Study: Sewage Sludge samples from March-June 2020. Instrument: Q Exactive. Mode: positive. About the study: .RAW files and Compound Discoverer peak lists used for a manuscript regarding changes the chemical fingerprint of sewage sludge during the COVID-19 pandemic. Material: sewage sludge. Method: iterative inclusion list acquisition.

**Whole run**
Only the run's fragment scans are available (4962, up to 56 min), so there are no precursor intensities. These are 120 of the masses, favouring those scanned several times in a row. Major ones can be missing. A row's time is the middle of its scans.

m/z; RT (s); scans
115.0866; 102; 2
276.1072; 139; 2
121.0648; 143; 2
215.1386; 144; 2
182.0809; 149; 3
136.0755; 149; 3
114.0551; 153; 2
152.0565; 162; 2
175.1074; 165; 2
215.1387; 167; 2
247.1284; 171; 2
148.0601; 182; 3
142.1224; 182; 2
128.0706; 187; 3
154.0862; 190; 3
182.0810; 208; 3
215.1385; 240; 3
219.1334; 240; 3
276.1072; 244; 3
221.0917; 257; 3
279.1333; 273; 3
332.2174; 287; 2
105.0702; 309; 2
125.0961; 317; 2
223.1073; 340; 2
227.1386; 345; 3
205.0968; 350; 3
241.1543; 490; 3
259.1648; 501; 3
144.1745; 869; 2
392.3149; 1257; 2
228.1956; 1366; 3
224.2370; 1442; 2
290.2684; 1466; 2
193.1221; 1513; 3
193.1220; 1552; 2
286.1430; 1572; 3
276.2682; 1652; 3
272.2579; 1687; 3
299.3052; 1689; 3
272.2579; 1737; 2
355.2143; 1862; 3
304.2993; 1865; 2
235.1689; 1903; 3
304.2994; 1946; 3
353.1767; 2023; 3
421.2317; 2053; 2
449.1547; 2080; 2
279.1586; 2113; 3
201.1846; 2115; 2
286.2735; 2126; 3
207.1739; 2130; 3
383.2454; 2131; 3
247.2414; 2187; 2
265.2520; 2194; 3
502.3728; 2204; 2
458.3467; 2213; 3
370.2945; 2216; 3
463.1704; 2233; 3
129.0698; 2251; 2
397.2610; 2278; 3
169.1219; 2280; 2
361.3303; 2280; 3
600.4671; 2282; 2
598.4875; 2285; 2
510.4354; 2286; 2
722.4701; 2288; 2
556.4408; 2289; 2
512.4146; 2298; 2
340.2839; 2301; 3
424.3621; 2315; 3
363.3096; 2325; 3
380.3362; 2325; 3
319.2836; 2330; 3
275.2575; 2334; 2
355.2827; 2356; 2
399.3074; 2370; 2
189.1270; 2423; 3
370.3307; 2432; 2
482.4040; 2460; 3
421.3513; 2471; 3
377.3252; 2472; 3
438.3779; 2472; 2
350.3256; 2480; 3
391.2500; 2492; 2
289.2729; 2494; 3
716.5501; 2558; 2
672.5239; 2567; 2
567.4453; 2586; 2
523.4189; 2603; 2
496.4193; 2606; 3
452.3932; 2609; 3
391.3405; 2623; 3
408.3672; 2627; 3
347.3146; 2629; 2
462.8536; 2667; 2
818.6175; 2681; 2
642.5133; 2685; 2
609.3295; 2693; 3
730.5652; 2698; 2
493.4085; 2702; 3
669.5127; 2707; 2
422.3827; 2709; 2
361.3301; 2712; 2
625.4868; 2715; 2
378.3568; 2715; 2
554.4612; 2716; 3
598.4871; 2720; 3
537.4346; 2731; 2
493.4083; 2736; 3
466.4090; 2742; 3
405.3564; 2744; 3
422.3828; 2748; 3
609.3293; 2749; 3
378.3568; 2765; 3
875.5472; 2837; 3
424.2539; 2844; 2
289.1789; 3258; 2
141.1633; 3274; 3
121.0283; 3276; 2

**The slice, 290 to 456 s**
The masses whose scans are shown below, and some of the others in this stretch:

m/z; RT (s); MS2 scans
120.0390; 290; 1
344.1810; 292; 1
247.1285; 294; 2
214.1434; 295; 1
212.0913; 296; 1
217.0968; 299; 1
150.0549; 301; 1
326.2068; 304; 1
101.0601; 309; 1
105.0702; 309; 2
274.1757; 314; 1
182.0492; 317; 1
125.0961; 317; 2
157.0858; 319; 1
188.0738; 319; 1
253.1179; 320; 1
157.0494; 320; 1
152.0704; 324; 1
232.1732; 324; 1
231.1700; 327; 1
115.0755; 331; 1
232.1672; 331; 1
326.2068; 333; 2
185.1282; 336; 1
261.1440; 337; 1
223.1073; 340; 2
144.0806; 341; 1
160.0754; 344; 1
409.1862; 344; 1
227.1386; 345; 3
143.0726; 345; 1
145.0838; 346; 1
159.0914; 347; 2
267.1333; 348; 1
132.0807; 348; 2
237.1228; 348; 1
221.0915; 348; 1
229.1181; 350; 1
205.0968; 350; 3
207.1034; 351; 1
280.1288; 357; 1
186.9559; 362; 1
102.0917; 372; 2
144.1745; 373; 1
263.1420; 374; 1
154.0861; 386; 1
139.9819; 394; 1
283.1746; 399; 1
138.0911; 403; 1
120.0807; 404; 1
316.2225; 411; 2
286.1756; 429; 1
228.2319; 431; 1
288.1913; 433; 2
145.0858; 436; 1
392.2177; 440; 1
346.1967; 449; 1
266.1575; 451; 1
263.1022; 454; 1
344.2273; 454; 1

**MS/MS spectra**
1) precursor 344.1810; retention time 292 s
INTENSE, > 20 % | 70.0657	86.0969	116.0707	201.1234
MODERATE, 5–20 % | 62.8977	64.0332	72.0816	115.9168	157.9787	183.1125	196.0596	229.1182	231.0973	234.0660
Likely formula C15H25N3O6 ([M+H]+, ion C15H26N3O6+). Class: Polypeptides.
Peaks: m/z 231.0973 C9H15N2O5+; m/z 229.1182 C10H17N2O4+; m/z 201.1234 C9H17N2O3+; m/z 183.1125 C9H15N2O2+; m/z 116.0707 C5H10NO2+; m/z 86.0969 C5H12N+; m/z 72.0816 C4H10N+; m/z 70.0657 C4H8N+
Possible structures for C15H25N3O6 [M+H]+ (probability): Ile-Asp-Pro, CCC(C)C(N)C(=O)NC(CC(=O)O)C(=O)N1CCCC1C(=O)O: 0.49; Leu-Asp-Pro, CC(C)CC(N)C(=O)NC(CC(=O)O)C(=O)N1CCCC1C(=O)O: 0.11; none of these: 0.40

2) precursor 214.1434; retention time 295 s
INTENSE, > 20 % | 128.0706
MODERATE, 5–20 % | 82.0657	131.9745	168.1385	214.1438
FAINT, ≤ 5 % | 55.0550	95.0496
Composition C11H20NO3+; not identified further. Class: Carboxylic acids and derivatives.
Peaks: m/z 214.1438 C11H20NO3+ (precursor); m/z 168.1385 C10H18NO+ loss of CH2O2; m/z 128.0706 C6H10NO2+ loss of C5H10O; m/z 95.0496 C6H7O+; m/z 82.0657 C5H8N+

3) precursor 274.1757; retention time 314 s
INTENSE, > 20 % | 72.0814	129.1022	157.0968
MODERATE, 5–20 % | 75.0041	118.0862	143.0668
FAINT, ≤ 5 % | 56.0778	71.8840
Likely formula C12H23N3O4 ([M+H]+, ion C12H24N3O4+).
Peaks: m/z 157.0968 C7H13N2O2+; m/z 129.1022 C6H13N2O+; m/z 118.0862 C5H12NO2+; m/z 72.0814 C4H10N+
Possible structures for C12H23N3O4 [M+H]+ (probability): Gly-Val-Val, CC(C)C(NC(=O)C(NC(=O)CN)C(C)C)C(=O)O: 0.45; Val-Gly-Val, CC(C)C(N)C(=O)NCC(=O)NC(C(=O)O)C(C)C: 0.05; none of these: 0.50

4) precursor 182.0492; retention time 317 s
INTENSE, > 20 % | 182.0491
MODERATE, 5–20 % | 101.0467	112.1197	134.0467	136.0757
Likely 6-Methylthioguanine, CSc1nc(N)nc2[nH]cnc12 (C6H7N5S, [M+H]+).
Peaks: m/z 182.0491 C6H8N5S+ (precursor); m/z 136.0757 C6H8N4+•; m/z 134.0467 C5H4N5+ loss of CH4S
Possible structures for C6H7N5S [M+H]+ (probability): 6-Methylthioguanine, CSc1nc(N)nc2[nH]cnc12: 0.81; none of these: 0.19

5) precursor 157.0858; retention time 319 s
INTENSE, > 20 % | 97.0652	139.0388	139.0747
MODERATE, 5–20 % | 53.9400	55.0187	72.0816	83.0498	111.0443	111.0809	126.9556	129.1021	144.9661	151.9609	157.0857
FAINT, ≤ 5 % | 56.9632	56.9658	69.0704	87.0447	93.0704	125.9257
Composition C8H13O3+; not identified further.
Peaks: m/z 157.0857 C8H13O3+ (precursor); m/z 139.0747 C8H11O2+ loss of H2O; m/z 111.0809 C7H11O+ loss of CH2O2; m/z 111.0443 C6H7O2+ loss of C2H6O; m/z 97.0652 C6H9O+ loss of C2H4O2; m/z 93.0704 C7H9+ loss of CH2O2 + H2O; m/z 87.0447 C4H7O2+ loss of C4H6O; m/z 83.0498 C5H7O+ loss of C3H6O2; m/z 69.0704 C5H9+ loss of C3H4O3; m/z 55.0187 C3H3O+
Possible structures for C8H12O3 [M+H]+ (probability): acetyl (E)-hex-3-enoate, CCC=CCC(=O)OC(C)=O: 0.05; [(E)-4-hydroxybut-2-enyl] cyclopropanecarboxylate, O=C(OCC=CCO)C1CC1: 0.04; CC=CC(=O)OCC=CCO (in silico): 0.04; none of these: 0.87

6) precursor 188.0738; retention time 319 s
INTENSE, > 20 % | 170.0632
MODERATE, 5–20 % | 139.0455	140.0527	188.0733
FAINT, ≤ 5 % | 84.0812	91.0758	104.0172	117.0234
Likely formula C8H13NO2S ([M+H]+, ion C8H14NO2S+). Class: Azoles.
Peaks: m/z 188.0733 C8H14NO2S+ (precursor); m/z 170.0632 C8H12NOS+ loss of H2O; m/z 140.0527 C7H10NS+ loss of CH4O2; m/z 104.0172 C3H6NOS+ loss of C5H8O; m/z 91.0758 C4H11O2+ loss of C4H3NS; m/z 84.0812 C5H10N+

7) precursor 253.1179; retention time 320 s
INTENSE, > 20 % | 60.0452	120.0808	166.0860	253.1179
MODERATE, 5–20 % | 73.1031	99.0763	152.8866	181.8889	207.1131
[M+H]+ of C12H16N2O4: Ser-phe, NC(CO)C(=O)NC(Cc1ccccc1)C(=O)O, or an isomer much like it. Class: Carboxylic acids and derivatives.
Peaks: m/z 253.1179 C12H17N2O4+ (precursor); m/z 207.1131 C11H15N2O2+ loss of CH2O2; m/z 166.0860 C9H12NO2+ loss of C3H5NO2; m/z 120.0808 C8H10N+; m/z 60.0452 C2H6NO+

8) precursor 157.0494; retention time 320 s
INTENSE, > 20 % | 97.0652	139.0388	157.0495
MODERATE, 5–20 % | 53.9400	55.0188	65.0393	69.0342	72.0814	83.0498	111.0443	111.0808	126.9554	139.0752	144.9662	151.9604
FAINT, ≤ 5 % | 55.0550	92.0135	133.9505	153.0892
Likely formula C7H8O4 ([M+H]+, ion C7H9O4+).
Peaks: m/z 157.0495 C7H9O4+ (precursor); m/z 139.0388 C7H7O3+ loss of H2O; m/z 111.0443 C6H7O2+ loss of CH2O2; m/z 83.0498 C5H7O+ loss of C2H2O3; m/z 69.0342 C4H5O+ loss of C3H4O3; m/z 65.0393 C5H5+ loss of C2H4O4; m/z 55.0188 C3H3O+

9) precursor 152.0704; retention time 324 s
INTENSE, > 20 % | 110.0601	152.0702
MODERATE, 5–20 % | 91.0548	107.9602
Likely formula C8H9NO2 ([M+H]+, ion C8H10NO2+).
Peaks: m/z 152.0702 C8H10NO2+ (precursor); m/z 110.0601 C6H8NO+ loss of C2H2O; m/z 91.0548 C7H7+ loss of CH3NO2

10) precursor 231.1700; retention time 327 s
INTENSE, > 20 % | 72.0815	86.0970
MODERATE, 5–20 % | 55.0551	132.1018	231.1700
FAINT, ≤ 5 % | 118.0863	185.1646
ValylIsoleucine, C11H22N2O3, [M+H]+, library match (level 2). SMILES CCC(C)C(NC(=O)C(N)C(C)C)C(=O)O Stereochemistry is not determined. Belongs to Organic acids and derivatives > Carboxylic acids and derivatives.
Peaks: m/z 231.1700 C11H23N2O3+ (precursor); m/z 185.1646 C10H21N2O+ loss of CH2O2; m/z 132.1018 C6H14NO2+ loss of C5H9NO; m/z 86.0970 C5H12N+; m/z 72.0815 C4H10N+; m/z 55.0551 C4H7+

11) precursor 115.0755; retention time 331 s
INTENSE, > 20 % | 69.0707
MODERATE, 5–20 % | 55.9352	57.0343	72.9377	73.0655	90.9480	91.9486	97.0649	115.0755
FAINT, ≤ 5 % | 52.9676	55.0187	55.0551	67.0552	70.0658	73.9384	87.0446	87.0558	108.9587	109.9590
Likely formula C6H10O2 ([M+H]+, ion C6H11O2+). Class: Lactones.
Peaks: m/z 115.0755 C6H11O2+ (precursor); m/z 97.0649 C6H9O+ loss of H2O; m/z 73.0655 C4H9O+ loss of C2H2O; m/z 69.0707 C5H9+ loss of CH2O2; m/z 57.0343 C3H5O+ loss of C3H6O; m/z 55.0551 C4H7+ loss of C2H4O2
Possible structures for C6H10O2 [M+H]+ (probability): Caprolactone, O=C1CCCCCO1: 0.26; none of these: 0.74

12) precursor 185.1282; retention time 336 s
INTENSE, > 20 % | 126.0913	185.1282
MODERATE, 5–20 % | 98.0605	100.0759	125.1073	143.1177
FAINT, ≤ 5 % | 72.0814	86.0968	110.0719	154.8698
Composition C9H17N2O2+; not identified further. Class: Pyrrolidines.
Peaks: m/z 185.1282 C9H17N2O2+ (precursor); m/z 143.1177 C7H15N2O+ loss of C2H2O; m/z 126.0913 C7H12NO+ loss of C2H5NO; m/z 125.1073 C7H13N2+ loss of C2H4O2; m/z 100.0759 C5H10NO+ loss of C4H7NO; m/z 98.0605 C5H8NO+ loss of C4H9NO; m/z 86.0968 C5H12N+ loss of C4H5NO2

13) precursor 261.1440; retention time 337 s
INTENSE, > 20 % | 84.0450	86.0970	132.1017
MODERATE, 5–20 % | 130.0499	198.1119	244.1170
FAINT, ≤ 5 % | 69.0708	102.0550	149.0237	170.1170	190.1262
C11H20N2O5, seen as [M+H]+. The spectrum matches gamma-Glutamylleucine, CC(C)CC(N=C(O)CCC(N)C(=O)O)C(=O)O (MSI level 2). Regioisomers cannot be ruled out by MS2. Class: Carboxylic acids and derivatives.
Peaks: m/z 170.1170 C9H16NO2+ loss of C2H5NO3; m/z 132.1017 C6H14NO2+; m/z 130.0499 C5H8NO3+; m/z 102.0550 C4H8NO2+; m/z 86.0970 C5H12N+; m/z 84.0450 C4H6NO+

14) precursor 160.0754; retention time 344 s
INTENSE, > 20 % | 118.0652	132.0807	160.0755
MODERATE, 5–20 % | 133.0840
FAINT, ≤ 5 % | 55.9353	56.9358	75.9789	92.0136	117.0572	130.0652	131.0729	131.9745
Likely formula C10H9NO ([M+H]+, ion C10H10NO+). Class: Indoles and derivatives.
Peaks: m/z 160.0755 C10H10NO+ (precursor); m/z 132.0807 C9H10N+ loss of CO; m/z 118.0652 C8H8N+ loss of C2H2O
Possible structures for C10H9NO [M+H]+ (probability): Indole-3-acetaldehyde, O=CCc1c[nH]c2ccccc12: 0.17; none of these: 0.83

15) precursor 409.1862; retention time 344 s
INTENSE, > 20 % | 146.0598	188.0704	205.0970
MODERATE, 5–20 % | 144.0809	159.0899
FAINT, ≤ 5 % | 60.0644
Composition C22H25N4O4+; not identified further. Class: Indoles and derivatives.
Peaks: m/z 205.0970 C11H13N2O2+; m/z 188.0704 C11H10NO2+; m/z 146.0598 C9H8NO+; m/z 144.0809 C10H10N+

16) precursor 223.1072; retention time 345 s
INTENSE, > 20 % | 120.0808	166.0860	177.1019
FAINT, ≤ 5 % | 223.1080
[M+H]+, C11H14N2O3, C(N)C(=O)NC(Cc1ccccc1)C(=O)O, Glycyl-L-phenylalanine [level 2]. (Carboxylic acids and derivatives).
Peaks: m/z 223.1080 C11H15N2O3+ (precursor); m/z 177.1019 C10H13N2O+ loss of CH2O2; m/z 166.0860 C9H12NO2+ (piece *NC(Cc1ccccc1)C(=O)O); m/z 120.0808 C8H10N+ phenylalanine immonium

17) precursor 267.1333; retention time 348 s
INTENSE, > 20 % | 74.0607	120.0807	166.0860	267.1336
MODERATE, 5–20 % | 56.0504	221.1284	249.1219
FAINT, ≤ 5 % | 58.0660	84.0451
H-Thr-Phe-OH, C13H18N2O4, [M+H]+, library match (level 2). SMILES CC(O)C(N)C(=O)NC(Cc1ccccc1)C(=O)O. Class: Carboxylic acids and derivatives.
Peaks: m/z 267.1336 C13H19N2O4+ (precursor); m/z 221.1284 C12H17N2O2+ loss of CH2O2; m/z 166.0860 C9H12NO2+ (piece *NC(Cc1ccccc1)C(=O)O); m/z 120.0807 C8H10N+ phenylalanine immonium; m/z 84.0451 C4H6NO+; m/z 74.0607 C3H8NO+; m/z 58.0660 C3H8N+; m/z 56.0504 C3H6N+

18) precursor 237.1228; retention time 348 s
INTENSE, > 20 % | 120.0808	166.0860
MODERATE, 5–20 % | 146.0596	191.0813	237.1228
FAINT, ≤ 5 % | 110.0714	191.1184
Likely formula C12H16N2O3 ([M+H]+, ion C12H17N2O3+). Class: Carboxylic acids and derivatives.
Peaks: m/z 237.1228 C12H17N2O3+ (precursor); m/z 191.1184 C11H15N2O+ loss of CH2O2; m/z 191.0813 C10H11N2O2+ loss of C2H6O; m/z 166.0860 C9H12NO2+ loss of C3H5NO; m/z 146.0596 C9H8NO+ loss of C3H9NO2; m/z 120.0808 C8H10N+
Possible structures for C12H16N2O3 [M+H]+ (probability): Ala-phe, CC(N)C(=O)NC(Cc1ccccc1)C(=O)O: 0.30; none of these: 0.70

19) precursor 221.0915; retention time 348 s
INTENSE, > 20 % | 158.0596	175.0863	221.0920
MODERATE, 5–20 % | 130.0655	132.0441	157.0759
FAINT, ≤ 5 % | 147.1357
Likely formula C11H12N2O3 ([M+H]+, ion C11H13N2O3+). Class: Indoles and derivatives.
Peaks: m/z 221.0920 C11H13N2O3+ (precursor); m/z 175.0863 C10H11N2O+ loss of CH2O2; m/z 158.0596 C10H8NO+ loss of CH5NO2; m/z 157.0759 C10H9N2+ loss of CH2O2 + H2O; m/z 132.0441 C8H6NO+ loss of C3H7NO2; m/z 130.0655 C9H8N+ loss of C2H5NO3
Possible structures for C11H12N2O3 [M+H]+ (probability): Oxindolylalanine, NC(CC1C(=O)Nc2ccccc21)C(=O)O: 0.38; O=C(O)C1CC2c3ccccc3NOC2N1: 0.04; 2-(3-amino-2-oxo-3,4-dihydro-1H-quinolin-4-yl)acetic acid, NC1C(=O)Nc2ccccc2C1CC(=O)O: 0.04; O=C(O)C1CC2(O)c3ccccc3NC2N1: 0.03; none of these: 0.51

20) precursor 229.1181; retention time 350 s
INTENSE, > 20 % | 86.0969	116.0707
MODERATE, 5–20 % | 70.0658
Likely formula C10H16N2O4 ([M+H]+, ion C10H17N2O4+). Class: Carboxylic acids and derivatives.
Peaks: m/z 116.0707 C5H10NO2+; m/z 86.0969 C5H12N+; m/z 70.0658 C4H8N+
Possible structures for C10H16N2O4 [M+H]+ (probability): Pyroglutamylvaline, CC(C)C(NC(=O)C1CCC(=O)N1)C(=O)O: 0.24; Hydroxyprolyl-Proline, O=C(O)C1CCCN1C(=O)C1CC(O)CN1: 0.03; CC(C)C(N)C(=O)N1C(=O)CCC1C(=O)O: 0.03; none of these: 0.70

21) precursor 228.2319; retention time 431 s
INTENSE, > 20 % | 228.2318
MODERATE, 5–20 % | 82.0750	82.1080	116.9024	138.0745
Tentative composition C14H30NO+.

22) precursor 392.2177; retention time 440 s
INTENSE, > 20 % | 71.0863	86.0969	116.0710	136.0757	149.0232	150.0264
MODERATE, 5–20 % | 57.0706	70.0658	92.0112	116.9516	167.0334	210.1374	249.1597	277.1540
Likely formula C20H29N3O5 ([M+H]+, ion C20H30N3O5+). Class: Carboxylic acids and derivatives.
Peaks: m/z 249.1597 C14H21N2O2+; m/z 149.0232 C8H5O3+; m/z 136.0757 C8H10NO+; m/z 116.0710 C5H10NO2+; m/z 86.0969 C5H12N+; m/z 71.0863 C5H11+; m/z 70.0658 C4H8N+; m/z 57.0706 C4H9+
Possible structures for C20H29N3O5 [M+H]+ (probability): Tyr-Ile-Pro, CCC(C)C(NC(=O)C(N)Cc1ccc(O)cc1)C(=O)N1CCCC1C(=O)O: 0.06; Tyr-Leu-Pro, CC(C)CC(NC(=O)C(N)Cc1ccc(O)cc1)C(=O)N1CCCC1C(=O)O: 0.06; none of these: 0.88

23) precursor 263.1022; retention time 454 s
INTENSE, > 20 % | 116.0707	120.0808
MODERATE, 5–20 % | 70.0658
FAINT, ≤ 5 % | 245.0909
Tentative composition C13H15N2O4+. Class: Carboxylic acids and derivatives.
Peaks: m/z 120.0808 C8H10N+; m/z 116.0707 C5H10NO2+; m/z 70.0658 C4H8N+
Possible structures for C13H14N2O4 [M+H]+ (probability): O=C(O)CC1NC(=O)C(Cc2ccccc2)NC1=O: 0.07; 6-amino-3-benzyl-1,4-oxazocane-2,5,8-trione, NC1CC(=O)OC(=O)C(Cc2ccccc2)NC1=O: 0.04; none of these: 0.89

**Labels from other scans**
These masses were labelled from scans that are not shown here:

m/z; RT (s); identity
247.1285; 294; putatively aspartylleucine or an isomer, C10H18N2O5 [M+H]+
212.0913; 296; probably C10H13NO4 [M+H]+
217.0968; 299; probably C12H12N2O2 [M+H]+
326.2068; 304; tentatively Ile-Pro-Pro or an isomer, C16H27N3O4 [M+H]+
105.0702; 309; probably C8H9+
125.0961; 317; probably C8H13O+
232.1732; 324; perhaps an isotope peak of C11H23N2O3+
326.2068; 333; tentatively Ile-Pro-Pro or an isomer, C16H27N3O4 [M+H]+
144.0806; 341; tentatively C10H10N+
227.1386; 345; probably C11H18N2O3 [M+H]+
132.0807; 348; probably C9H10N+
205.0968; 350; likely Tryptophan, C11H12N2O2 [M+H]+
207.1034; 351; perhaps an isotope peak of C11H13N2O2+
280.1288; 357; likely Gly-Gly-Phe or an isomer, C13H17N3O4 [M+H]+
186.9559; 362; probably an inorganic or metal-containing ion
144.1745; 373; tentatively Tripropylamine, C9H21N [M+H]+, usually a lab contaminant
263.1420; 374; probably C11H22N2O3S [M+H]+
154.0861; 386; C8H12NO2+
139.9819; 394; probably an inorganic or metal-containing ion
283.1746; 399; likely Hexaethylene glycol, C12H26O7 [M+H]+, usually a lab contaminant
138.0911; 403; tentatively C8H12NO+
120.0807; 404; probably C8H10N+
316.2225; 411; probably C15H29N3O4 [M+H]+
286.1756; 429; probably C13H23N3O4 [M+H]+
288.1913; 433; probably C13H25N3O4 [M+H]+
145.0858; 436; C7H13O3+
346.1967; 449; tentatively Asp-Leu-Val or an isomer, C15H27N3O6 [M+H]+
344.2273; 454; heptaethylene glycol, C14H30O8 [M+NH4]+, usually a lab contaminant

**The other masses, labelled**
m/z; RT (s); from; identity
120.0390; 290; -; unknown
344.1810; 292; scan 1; probably C15H25N3O6 [M+H]+
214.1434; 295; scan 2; C11H20NO3+
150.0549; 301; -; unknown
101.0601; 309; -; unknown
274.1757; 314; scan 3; probably C12H23N3O4 [M+H]+
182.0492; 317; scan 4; likely 6-Methylthioguanine, C6H7N5S [M+H]+
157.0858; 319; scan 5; C8H13O3+
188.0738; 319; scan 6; probably C8H13NO2S [M+H]+
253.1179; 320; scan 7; Ser-phe or an isomer, C12H16N2O4 [M+H]+
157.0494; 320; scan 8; probably C7H8O4 [M+H]+
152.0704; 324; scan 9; probably C8H9NO2 [M+H]+
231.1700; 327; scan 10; putatively ValylIsoleucine or an isomer, C11H22N2O3 [M+H]+
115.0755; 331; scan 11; probably C6H10O2 [M+H]+
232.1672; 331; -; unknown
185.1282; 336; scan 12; C9H17N2O2+
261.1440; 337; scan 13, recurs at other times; putatively gamma-Glutamylleucine or an isomer, C11H20N2O5 [M+H]+ (perhaps background, or a peak's tail)
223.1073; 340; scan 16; putatively Glycyl-L-phenylalanine, C11H14N2O3 [M+H]+
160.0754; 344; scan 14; probably C10H9NO [M+H]+
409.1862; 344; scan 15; C22H25N4O4+
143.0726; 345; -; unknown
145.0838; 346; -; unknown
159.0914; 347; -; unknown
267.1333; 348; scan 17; putatively H-Thr-Phe-OH, C13H18N2O4 [M+H]+
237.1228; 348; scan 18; probably C12H16N2O3 [M+H]+
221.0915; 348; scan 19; probably C11H12N2O3 [M+H]+
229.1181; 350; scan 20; probably C10H16N2O4 [M+H]+
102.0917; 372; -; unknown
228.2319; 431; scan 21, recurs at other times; tentatively C14H30NO+ (perhaps background, or a peak's tail)
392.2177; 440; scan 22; probably C20H29N3O5 [M+H]+
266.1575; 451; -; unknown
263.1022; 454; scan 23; tentatively C13H15N2O4+